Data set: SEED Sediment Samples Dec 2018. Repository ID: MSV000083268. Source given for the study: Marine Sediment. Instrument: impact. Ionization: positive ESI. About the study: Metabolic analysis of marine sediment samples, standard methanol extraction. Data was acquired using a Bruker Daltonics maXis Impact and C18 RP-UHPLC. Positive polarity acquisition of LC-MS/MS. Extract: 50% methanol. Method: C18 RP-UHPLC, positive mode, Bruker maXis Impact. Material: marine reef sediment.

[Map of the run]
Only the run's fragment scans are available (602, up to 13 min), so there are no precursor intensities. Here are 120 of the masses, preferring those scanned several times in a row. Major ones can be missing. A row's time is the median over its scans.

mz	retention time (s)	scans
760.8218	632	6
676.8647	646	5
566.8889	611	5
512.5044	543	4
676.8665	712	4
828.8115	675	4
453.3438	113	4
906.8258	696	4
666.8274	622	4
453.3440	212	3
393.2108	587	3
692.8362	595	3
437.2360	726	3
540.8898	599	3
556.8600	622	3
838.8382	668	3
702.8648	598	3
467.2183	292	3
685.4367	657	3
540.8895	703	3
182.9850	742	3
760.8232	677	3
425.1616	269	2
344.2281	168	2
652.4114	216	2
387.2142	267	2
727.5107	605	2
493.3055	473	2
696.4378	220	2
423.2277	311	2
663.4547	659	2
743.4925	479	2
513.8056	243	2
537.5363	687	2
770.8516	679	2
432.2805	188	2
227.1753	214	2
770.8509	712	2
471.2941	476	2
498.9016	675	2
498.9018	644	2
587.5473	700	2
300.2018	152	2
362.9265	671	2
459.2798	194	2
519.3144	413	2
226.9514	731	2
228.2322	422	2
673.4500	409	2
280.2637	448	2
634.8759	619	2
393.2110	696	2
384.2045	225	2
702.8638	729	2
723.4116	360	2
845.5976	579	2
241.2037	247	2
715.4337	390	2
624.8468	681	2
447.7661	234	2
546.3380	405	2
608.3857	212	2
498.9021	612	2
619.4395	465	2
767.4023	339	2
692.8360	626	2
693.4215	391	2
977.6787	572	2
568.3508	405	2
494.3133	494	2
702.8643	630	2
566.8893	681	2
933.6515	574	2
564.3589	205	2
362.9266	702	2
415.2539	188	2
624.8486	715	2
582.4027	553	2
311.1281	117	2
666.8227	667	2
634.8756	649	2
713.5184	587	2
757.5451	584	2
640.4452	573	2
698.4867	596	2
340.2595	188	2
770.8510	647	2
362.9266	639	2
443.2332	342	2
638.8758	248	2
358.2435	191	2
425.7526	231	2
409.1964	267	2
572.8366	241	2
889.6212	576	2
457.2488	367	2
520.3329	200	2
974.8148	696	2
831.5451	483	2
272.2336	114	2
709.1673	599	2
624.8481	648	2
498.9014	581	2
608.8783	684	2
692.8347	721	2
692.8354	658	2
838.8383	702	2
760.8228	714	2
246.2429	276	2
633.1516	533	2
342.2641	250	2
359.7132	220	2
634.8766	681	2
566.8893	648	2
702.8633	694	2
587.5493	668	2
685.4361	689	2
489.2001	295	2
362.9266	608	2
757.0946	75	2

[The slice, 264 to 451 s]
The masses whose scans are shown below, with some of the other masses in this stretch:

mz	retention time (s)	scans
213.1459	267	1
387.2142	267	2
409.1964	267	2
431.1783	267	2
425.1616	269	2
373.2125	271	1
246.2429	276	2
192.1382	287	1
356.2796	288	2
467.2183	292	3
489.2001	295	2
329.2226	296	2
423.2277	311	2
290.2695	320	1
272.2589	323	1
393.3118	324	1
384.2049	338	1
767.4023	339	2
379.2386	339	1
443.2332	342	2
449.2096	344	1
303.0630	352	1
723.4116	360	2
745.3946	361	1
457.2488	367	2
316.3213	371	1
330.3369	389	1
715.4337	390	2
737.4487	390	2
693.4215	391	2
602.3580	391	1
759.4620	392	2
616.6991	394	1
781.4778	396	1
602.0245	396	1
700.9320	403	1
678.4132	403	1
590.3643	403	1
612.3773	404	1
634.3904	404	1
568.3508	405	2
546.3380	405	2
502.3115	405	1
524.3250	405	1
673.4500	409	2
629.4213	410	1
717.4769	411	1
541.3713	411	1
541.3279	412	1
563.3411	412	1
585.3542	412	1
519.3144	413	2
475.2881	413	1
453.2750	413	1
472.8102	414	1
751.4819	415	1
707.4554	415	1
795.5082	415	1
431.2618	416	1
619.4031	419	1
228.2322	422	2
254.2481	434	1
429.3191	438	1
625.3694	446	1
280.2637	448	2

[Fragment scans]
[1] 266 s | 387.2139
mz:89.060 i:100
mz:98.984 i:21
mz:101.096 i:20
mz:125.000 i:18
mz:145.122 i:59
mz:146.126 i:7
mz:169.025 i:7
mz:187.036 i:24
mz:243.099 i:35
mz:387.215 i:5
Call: Likely bis[2-(2-butoxyethoxy)ethyl] hydrogen phosphate, CCCCOCCOCCOP(=O)(O)OCCOCCOCCCC (C16H35O8P, [M+H]+). Class: Organic phosphoric acids and derivatives.
Chance of each structure for C16H35O8P [M+H]+:
bis[2-(2-butoxyethoxy)ethyl] hydrogen phosphate, CCCCOCCOCCOP(=O)(O)OCCOCCOCCCC: 70%
not listed: 30%
Annotated peaks:
89.060 C4H9O2+
98.984 H4O4P+
101.096 C6H13O+ (*CCOCCCC)
125.000 C2H6O4P+
145.122 C8H17O2+ (*CCOCCOCCCC)
187.036 C4H12O6P+
243.099 C8H20O6P+ (*OP(=O)(O)OCCOCCOCCCC)
387.215 C16H36O8P+ (precursor)

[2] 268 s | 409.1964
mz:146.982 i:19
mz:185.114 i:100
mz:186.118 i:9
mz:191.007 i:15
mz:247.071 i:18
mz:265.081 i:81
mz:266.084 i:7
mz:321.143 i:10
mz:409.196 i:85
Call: Elutes with scan 1, and together they fit one molecule, C16H35O8P, as [M+H]+ there and [M+Na]+ here. Tentatively bis[2-(2-butoxyethoxy)ethyl] hydrogen phosphate, CCCCOCCOCCOP(=O)(O)OCCOCCOCCCC (C16H35O8P, [M+Na]+).
Chance of each structure for C16H35O8P [M+Na]+:
bis[2-(2-butoxyethoxy)ethyl] hydrogen phosphate, CCCCOCCOCCOP(=O)(O)OCCOCCOCCCC: 69%
not listed: 31%
Annotated peaks:
146.982 C2H5NaO4P+
185.114 C8H18NaO3+
191.007 C4H9NaO5P+
247.071 C8H17NaO5P+
265.081 C8H19NaO6P+
321.143 C12H27NaO6P+ (C4H8O2 lost)
409.196 C16H35NaO8P+ (precursor)

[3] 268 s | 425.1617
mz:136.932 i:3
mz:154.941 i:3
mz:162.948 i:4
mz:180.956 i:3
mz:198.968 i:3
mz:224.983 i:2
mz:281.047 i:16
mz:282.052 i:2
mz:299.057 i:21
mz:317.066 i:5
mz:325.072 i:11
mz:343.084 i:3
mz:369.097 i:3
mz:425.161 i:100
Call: Reads as metal adduct ion.

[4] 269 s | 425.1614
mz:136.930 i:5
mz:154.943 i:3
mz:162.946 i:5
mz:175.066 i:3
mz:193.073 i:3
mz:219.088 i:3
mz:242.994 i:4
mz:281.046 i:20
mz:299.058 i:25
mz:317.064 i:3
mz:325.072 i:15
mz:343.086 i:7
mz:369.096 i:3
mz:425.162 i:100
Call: Reads as metal adduct ion.

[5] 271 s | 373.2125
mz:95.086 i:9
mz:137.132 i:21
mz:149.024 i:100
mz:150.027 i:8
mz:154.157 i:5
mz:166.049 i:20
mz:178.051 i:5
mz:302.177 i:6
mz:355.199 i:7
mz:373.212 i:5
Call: C21H29N2O4+; most likely C21H28N2O4 as [M+H]+. No structure assigned. A better scan would help confirm this.
Annotated peaks:
95.086 C7H11+
137.132 C10H17+
149.024 C8H5O3+
373.212 C21H29N2O4+ (precursor)

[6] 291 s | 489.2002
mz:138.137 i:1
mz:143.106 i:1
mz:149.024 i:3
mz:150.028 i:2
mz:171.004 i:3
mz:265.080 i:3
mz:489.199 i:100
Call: Tentative composition C26H30N2NaO6+. A better scan would help confirm this.
Annotated peaks:
143.106 C8H15O2+
149.024 C8H5O3+
265.080 C10H14N2NaO5+
489.199 C26H30N2NaO6+ (precursor)

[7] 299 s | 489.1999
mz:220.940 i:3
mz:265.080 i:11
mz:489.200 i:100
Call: Tentative composition C26H30N2NaO6+. A better scan would help confirm this.
Annotated peaks:
265.080 C10H14N2NaO5+
489.200 C26H30N2NaO6+ (precursor)

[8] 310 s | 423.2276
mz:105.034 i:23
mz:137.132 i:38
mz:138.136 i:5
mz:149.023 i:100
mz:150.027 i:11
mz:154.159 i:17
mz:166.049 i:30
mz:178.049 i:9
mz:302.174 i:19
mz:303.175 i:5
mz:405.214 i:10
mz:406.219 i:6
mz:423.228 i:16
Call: C25H31N2O4+; most likely C25H30N2O4 as [M+H]+. No structure assigned.
Annotated peaks:
105.034 C7H5O+
137.132 C10H17+
149.023 C8H5O3+
154.159 C10H20N+
166.049 C8H8NO3+
302.174 C18H24NO3+
423.228 C25H31N2O4+ (precursor)

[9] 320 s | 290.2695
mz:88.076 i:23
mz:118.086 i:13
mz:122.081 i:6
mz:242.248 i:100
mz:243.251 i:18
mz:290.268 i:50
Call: C16H36NO3+; most likely C16H35NO3 as [M+H]+. No structure assigned.
Chance of each structure for C16H35NO3 [M+H]+:
N,N-bis(2-hydroxyethyl)dodecan-1-amine oxide, CCCCCCCCCCCC[N+]([O-])(CCO)CCO: 46%
not listed: 54%
Annotated peaks:
88.076 C4H10NO+
118.086 C5H12NO2+
122.081 C4H12NO3+
242.248 C15H32NO+ (CH4O2 lost)
290.268 C16H36NO3+ (precursor)

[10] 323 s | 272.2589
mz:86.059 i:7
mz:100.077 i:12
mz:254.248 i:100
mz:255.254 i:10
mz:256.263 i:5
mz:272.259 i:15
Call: C16H34NO2+; most likely C16H33NO2 as [M+H]+. No structure assigned.
Chance of each structure for C16H33NO2 [M+H]+:
CCCCCCCCCCCCN1CCOC(O)C1 (in silico): 11%
not listed: 89%
Annotated peaks:
86.059 C4H8NO+
254.248 C16H32NO+ (H2O lost)
272.259 C16H34NO2+ (precursor)

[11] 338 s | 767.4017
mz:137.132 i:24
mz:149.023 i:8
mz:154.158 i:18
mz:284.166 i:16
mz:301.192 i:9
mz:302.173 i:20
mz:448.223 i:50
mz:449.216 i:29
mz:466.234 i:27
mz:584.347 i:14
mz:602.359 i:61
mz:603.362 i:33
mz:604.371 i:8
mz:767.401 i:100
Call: C44H55N4O8+; most likely C44H54N4O8 as [M+H]+. No structure assigned.
Annotated peaks:
137.132 C10H17+
149.023 C8H5O3+
301.192 C18H25N2O2+
448.223 C26H30N3O4+
466.234 C26H32N3O5+
584.347 C36H46N3O4+
602.359 C36H48N3O5+
767.401 C44H55N4O8+ (precursor)

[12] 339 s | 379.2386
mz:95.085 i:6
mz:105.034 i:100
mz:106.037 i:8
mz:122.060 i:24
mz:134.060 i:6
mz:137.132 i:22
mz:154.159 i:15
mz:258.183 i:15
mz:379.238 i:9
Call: Tentatively N-[(5-benzamido-1,3,3-trimethylcyclohexyl)methyl]benzamide, CC1(C)CC(NC(=O)c2ccccc2)CC(C)(CNC(=O)c2ccccc2)C1 (C24H30N2O2, [M+H]+).
Chance of each structure for C24H30N2O2 [M+H]+:
N-[(5-benzamido-1,3,3-trimethylcyclohexyl)methyl]benzamide, CC1(C)CC(NC(=O)c2ccccc2)CC(C)(CNC(=O)c2ccccc2)C1: 65%
N-[4-(2-benzamidopropan-2-yl)-1-methylcyclohexyl]benzamide, CC1(NC(=O)c2ccccc2)CCC(C(C)(C)NC(=O)c2ccccc2)CC1: 4%
not listed: 31%
Annotated peaks:
95.085 C7H11+
105.034 C7H5O+
122.060 C7H8NO+
134.060 C8H8NO+
137.132 C10H17+
154.159 C10H20N+
379.238 C24H31N2O2+ (precursor)

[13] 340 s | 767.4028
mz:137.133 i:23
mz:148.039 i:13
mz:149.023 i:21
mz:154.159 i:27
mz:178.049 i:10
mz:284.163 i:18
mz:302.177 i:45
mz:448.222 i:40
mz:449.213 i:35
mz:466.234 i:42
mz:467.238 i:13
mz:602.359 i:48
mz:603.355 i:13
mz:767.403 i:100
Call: C44H55N4O8+; most likely C44H54N4O8 as [M+H]+. No structure assigned.
Annotated peaks:
137.133 C10H17+
148.039 C8H6NO2+
149.023 C8H5O3+
154.159 C10H20N+
178.049 C9H8NO3+
284.163 C16H20N4O+•
302.177 C21H22N2+•
448.222 C26H30N3O4+
466.234 C26H32N3O5+
602.359 C36H48N3O5+
603.355 C35H47N4O5+
767.403 C44H55N4O8+ (precursor)

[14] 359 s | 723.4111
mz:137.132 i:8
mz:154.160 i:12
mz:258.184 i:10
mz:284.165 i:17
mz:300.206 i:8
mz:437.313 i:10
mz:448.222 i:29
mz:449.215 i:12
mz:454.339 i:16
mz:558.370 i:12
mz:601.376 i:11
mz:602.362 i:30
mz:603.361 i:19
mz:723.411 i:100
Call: C43H55N4O6+; most likely C43H54N4O6 as [M+H]+. No structure assigned.
Annotated peaks:
137.132 C10H17+
154.160 C10H20N+
258.184 C17H24NO+
284.165 C18H22NO2+
300.206 C18H26N3O+
437.313 C23H41N4O4+
448.222 C26H30N3O4+
454.339 C25H46N2O5+•
558.370 C35H48N3O3+
601.376 C36H49N4O4+
602.362 C41H48NO3+
723.411 C43H55N4O6+ (precursor)

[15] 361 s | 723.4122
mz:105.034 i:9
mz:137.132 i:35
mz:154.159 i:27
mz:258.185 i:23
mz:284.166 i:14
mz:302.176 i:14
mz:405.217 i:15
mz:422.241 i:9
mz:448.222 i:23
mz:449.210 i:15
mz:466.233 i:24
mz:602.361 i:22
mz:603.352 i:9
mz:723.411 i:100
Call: C43H55N4O6+; most likely C43H54N4O6 as [M+H]+. No structure assigned.
Annotated peaks:
105.034 C7H5O+
137.132 C10H17+
154.159 C10H20N+
258.185 C17H24NO+
302.176 C18H24NO3+
405.217 C25H29N2O3+
422.241 C22H34N2O6+•
448.222 C26H30N3O4+
466.233 C26H32N3O5+
603.352 C35H47N4O5+
723.411 C43H55N4O6+ (precursor)

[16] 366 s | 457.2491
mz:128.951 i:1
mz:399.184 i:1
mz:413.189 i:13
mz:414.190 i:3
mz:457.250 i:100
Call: C29H33N2O3+; most likely C29H32N2O3 as [M+H]+. No structure assigned.

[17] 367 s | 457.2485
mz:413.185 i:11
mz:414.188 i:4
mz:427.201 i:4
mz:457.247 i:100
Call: Ion formula C29H33N2O3+; adduct and structure open. Class: Benzopyrans.
Chance of each structure:
CCN(CC)c1ccc2c(-c3ccccc3C(=O)OC)c3ccc(=[N+](CC)CC)cc-3oc2c1 as [M]+: 26%
CCN(CC)c1ccc2c(c1)Oc1cc(N(CC)CC)ccc1C21OC(=O)c2cc(C)ccc21 as [M+H]+: 4%
not listed: 70%
Annotated peaks:
413.185 C26H25N2O3+ (C3H8 lost)
427.201 C27H27N2O3+ (C2H6 lost)
457.247 C29H33N2O3+ (precursor)

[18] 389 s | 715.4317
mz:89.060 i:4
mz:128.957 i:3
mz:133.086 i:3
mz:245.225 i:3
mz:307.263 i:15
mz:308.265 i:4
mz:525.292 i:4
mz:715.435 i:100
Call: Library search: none. Formula: undetermined. Low-mass fragments fit 133.086 C6H13O3+, 89.060 C4H9O2+.

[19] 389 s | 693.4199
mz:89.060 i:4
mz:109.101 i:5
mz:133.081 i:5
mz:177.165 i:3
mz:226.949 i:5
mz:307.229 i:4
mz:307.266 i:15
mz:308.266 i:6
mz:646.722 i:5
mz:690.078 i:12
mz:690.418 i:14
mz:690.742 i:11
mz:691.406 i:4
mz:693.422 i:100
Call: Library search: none. Formula: undetermined. Low-mass fragments fit 109.101 C8H13+, 89.060 C4H9O2+.

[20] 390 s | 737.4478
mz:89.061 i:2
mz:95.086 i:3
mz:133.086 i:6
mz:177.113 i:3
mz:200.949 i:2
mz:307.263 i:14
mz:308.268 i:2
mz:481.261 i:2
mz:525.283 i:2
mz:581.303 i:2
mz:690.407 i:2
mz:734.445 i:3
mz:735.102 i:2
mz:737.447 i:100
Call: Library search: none. Formula: undetermined. Low-mass fragments fit 133.086 C6H13O3+.

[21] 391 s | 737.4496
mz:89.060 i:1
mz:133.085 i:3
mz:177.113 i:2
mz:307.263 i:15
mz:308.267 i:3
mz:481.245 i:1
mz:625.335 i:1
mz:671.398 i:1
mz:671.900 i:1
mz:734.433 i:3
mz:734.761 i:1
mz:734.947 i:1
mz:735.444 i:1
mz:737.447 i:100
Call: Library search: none. Formula: undetermined. Low-mass fragments fit 89.060 C4H9O2+.

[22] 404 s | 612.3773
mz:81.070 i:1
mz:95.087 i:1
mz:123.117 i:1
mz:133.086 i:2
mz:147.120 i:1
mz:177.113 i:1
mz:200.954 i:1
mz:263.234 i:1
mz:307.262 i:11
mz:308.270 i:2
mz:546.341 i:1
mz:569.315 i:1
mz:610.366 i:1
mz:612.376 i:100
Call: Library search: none. Formula: undetermined. Low-mass fragments fit 133.086 C6H13O3+, 123.117 C9H15+, 81.070 C6H9+.

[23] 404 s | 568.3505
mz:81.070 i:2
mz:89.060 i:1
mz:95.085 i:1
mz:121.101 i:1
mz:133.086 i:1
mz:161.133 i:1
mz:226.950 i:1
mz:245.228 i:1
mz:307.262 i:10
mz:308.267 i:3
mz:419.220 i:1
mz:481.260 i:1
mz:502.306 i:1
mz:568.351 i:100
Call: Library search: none. Formula: undetermined. Low-mass fragments fit 161.133 C12H17+, 133.086 C6H13O3+, 121.101 C9H13+, 95.085 C7H11+, 89.060 C4H9O2+, 81.070 C6H9+.

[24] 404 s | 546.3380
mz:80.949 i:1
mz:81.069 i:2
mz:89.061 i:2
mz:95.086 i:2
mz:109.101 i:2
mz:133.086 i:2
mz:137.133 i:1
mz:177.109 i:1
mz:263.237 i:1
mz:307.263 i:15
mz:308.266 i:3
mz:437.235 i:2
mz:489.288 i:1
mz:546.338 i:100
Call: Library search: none. Formula: undetermined. Low-mass fragments fit 133.086 C6H13O3+, 109.101 C8H13+, 95.086 C7H11+, 81.069 C6H9+.

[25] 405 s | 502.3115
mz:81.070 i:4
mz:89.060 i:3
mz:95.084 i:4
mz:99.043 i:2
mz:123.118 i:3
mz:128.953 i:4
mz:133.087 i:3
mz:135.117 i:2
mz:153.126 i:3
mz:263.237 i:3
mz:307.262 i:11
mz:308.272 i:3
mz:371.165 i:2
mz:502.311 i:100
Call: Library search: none. Formula: undetermined. Low-mass fragments fit 135.117 C10H15+, 89.060 C4H9O2+, 81.070 C6H9+.

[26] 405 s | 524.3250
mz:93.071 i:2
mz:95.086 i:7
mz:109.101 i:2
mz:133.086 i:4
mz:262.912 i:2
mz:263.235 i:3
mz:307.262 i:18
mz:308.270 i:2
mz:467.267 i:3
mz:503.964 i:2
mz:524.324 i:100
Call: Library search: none. Formula: undetermined. Low-mass fragments fit 133.086 C6H13O3+, 95.086 C7H11+.

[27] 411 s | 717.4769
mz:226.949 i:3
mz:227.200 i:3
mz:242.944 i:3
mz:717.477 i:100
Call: Tentative composition C44H66N2O4P+. A better scan would help confirm this.

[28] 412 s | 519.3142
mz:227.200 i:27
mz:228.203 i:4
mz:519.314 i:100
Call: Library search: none. Formula candidates: C24H48NaO10+, score 0.45; C30H47O5S+, score 0.20.

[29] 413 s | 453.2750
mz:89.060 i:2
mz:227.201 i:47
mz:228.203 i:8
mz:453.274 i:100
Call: Tentatively Repaglinide, CCOc1cc(CC(=O)NC(CC(C)C)c2ccccc2N2CCCCC2)ccc1C(=O)O (C27H36N2O4, [M+H]+). A better scan would help confirm this.
Chance of each structure for C27H36N2O4 [M+H]+:
Repaglinide, CCOc1cc(CC(=O)NC(CC(C)C)c2ccccc2N2CCCCC2)ccc1C(=O)O: 56%
not listed: 44%
Annotated peaks:
227.201 C14H27O2+
453.274 C27H37N2O4+ (precursor)

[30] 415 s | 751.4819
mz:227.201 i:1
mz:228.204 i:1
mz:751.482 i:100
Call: Tentatively CCCCCCCCCCCC(=O)OCCOCCOCCOCCOCCOCCOCCOCCOCCOCCOCCOCCO or a related isomer (C36H72O14, [M+Na]+).
Annotated peaks:
227.201 C14H27O2+
751.482 C36H72NaO14+ (precursor)

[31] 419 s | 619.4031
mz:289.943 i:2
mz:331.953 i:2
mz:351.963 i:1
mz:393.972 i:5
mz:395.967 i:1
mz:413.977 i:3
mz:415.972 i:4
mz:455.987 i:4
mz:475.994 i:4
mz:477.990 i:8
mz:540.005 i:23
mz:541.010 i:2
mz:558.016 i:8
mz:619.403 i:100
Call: Tentative composition C30H60NaO11+.

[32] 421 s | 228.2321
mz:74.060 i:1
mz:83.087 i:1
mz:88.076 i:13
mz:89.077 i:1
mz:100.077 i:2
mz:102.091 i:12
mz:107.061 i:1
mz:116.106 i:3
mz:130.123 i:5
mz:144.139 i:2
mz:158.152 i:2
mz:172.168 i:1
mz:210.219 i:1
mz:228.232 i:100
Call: [M+H]+ of C14H29NO; probably Tetradecanamide, CCCCCCCCCCCCCC(N)=O or a near isomer. A better scan would help confirm this.
Annotated peaks:
74.060 C3H8NO+
88.076 C4H10NO+
102.091 C5H12NO+
116.106 C6H14NO+
130.123 C7H16NO+ (C7H14 lost)
144.139 C8H18NO+ (C6H12 lost)
228.232 C14H30NO+ (precursor)

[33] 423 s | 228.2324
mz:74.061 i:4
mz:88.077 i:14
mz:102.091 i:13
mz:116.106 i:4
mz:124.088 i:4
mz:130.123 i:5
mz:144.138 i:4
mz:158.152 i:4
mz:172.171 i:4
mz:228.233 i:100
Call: Ion formula C14H30NO+; adduct and structure open. Class: Fatty Acyls. A better scan would help confirm this.
Annotated peaks:
74.061 C3H8NO+
102.091 C5H12NO+
116.106 C6H14NO+
130.123 C7H16NO+ (C7H14 lost)
144.138 C8H18NO+ (C6H12 lost)
228.233 C14H30NO+ (precursor)

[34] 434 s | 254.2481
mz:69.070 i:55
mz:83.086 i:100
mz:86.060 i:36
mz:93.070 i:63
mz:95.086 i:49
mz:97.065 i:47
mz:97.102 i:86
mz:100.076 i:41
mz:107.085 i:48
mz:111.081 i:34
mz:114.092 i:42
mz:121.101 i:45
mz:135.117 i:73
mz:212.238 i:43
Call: C16H32NO+; most likely C16H31NO as [M+H]+. No structure assigned.
Annotated peaks:
69.070 C5H9+
83.086 C6H11+
86.060 C4H8NO+
93.070 C7H9+
95.086 C7H11+
97.065 C6H9O+
97.102 C7H13+
100.076 C5H10NO+
107.085 C8H11+
111.081 C7H11O+
114.092 C6H12NO+
121.101 C9H13+
135.117 C10H15+

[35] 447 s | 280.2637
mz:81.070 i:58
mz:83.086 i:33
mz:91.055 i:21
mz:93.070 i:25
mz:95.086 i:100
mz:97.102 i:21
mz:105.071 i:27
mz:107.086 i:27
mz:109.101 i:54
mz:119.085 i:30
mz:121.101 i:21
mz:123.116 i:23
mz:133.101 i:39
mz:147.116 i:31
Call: A weak lead: FA 18:2 amide, C18H33NO, [M+H]+.
Annotated peaks:
81.070 C6H9+
83.086 C6H11+
91.055 C7H7+
93.070 C7H9+
95.086 C7H11+
97.102 C7H13+
105.071 C8H9+
107.086 C8H11+
109.101 C8H13+
119.085 C9H11+
121.101 C9H13+
123.116 C9H15+
133.101 C10H13+
147.116 C11H15+

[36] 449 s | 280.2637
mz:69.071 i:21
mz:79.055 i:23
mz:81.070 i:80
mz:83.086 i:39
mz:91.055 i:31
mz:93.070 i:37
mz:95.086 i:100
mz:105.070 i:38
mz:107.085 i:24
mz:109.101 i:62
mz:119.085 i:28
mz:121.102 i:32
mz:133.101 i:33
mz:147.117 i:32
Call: A weak lead: FA 18:2 amide, C18H33NO, [M+H]+.
Annotated peaks:
69.071 C5H9+
79.055 C6H7+
81.070 C6H9+
83.086 C6H11+
91.055 C7H7+
93.070 C7H9+
95.086 C7H11+
105.070 C8H9+
107.085 C8H11+
109.101 C8H13+
119.085 C9H11+
121.102 C9H13+
133.101 C10H13+
147.117 C11H15+

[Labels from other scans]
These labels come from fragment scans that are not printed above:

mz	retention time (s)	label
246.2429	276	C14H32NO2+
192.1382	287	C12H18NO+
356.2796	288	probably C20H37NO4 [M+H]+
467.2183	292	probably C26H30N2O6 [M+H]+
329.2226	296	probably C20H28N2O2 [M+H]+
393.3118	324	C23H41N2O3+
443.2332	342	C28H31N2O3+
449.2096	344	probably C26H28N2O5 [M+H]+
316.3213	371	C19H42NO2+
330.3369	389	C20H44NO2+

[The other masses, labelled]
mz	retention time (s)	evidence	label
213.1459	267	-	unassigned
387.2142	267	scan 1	likely bis[2-(2-butoxyethoxy)ethyl] hydrogen phosphate, C16H35O8P [M+H]+, usually a lab contaminant
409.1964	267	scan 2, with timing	probably [M+Na]+ of the molecule that gives 387.2142 (C16H35O8P), usually a lab contaminant
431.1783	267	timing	probably [M+2Na-H]+ of the molecule that gives 387.2142 (C16H35O8P), usually a lab contaminant
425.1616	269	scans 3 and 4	probably a metal adduct ion
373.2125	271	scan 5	probably C21H28N2O4 [M+H]+
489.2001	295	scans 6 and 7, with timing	probably [M+Na]+ of the molecule that gives 467.2183 (C26H30N2O6)
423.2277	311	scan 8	probably C25H30N2O4 [M+H]+
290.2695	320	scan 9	probably C16H35NO3 [M+H]+
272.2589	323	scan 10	probably C16H33NO2 [M+H]+
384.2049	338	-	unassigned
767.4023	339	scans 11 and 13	probably C44H54N4O8 [M+H]+
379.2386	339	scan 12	tentatively N-[(5-benzamido-1,3,3-trimethylcyclohexyl)methyl]benzamide, C24H30N2O2 [M+H]+, usually a lab contaminant
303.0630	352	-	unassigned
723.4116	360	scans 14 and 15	probably C43H54N4O6 [M+H]+
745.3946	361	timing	probably [M+Na]+ of the molecule that gives 723.4116 (C43H54N4O6)
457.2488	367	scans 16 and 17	probably C29H32N2O3 [M+H]+
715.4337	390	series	probably an ethoxylated polymer, in a series with steps of C2H4O
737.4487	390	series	probably an ethoxylated polymer, in a series with steps of C2H4O
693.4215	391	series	probably an ethoxylated polymer, in a series with steps of C2H4O
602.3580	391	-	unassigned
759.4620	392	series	probably an ethoxylated polymer, in a series with steps of C2H4O
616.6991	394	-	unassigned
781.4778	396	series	probably an ethoxylated polymer, in a series with steps of C2H4O
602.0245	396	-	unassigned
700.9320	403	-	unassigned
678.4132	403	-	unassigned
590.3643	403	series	probably an ethoxylated polymer, in a series with steps of C2H4O
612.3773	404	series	probably an ethoxylated polymer, in a series with steps of C2H4O
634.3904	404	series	probably an ethoxylated polymer, in a series with steps of C2H4O
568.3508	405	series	probably an ethoxylated polymer, in a series with steps of C2H4O
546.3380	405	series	probably an ethoxylated polymer, in a series with steps of C2H4O
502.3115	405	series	probably an ethoxylated polymer, in a series with steps of C2H4O
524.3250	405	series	probably an ethoxylated polymer, in a series with steps of C2H4O
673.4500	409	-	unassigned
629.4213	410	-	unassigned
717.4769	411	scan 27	tentatively C44H66N2O4P+
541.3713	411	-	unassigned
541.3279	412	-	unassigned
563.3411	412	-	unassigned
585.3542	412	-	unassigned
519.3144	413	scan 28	unassigned
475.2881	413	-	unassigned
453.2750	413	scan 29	tentatively Repaglinide, C27H36N2O4 [M+H]+
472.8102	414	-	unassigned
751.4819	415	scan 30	tentatively CCCCCCCCCCCC(=O)OCCOCCOCCOCCOCCOCCOCCOCCOCCOCCOCCOCCO or an isomer, C36H72O14 [M+Na]+, usually a lab contaminant
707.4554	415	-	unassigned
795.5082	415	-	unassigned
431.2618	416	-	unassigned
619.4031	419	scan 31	tentatively C30H60NaO11+
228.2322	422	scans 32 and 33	likely Tetradecanamide or an isomer, C14H29NO [M+H]+, usually a lab contaminant
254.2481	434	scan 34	probably C16H31NO [M+H]+
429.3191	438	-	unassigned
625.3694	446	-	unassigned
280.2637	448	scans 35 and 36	tentatively FA 18:2 amide, C18H33NO [M+H]+

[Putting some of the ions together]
- At 267 s, 3 masses probably come from one molecule, likely bis[2-(2-butoxyethoxy)ethyl] hydrogen phosphate (C16H35O8P), usually a lab contaminant: 387.2142 [M+H]+, 409.1964 [M+Na]+ and 431.1783 [M+2Na-H]+.
- At 292 s, 2 masses probably come from one molecule, C26H30N2O6: 467.2183 [M+H]+ and 489.2001 [M+Na]+.
- At 360 s, 2 masses probably come from one molecule, C43H54N4O6: 723.4116 [M+H]+ and 745.3946 [M+Na]+.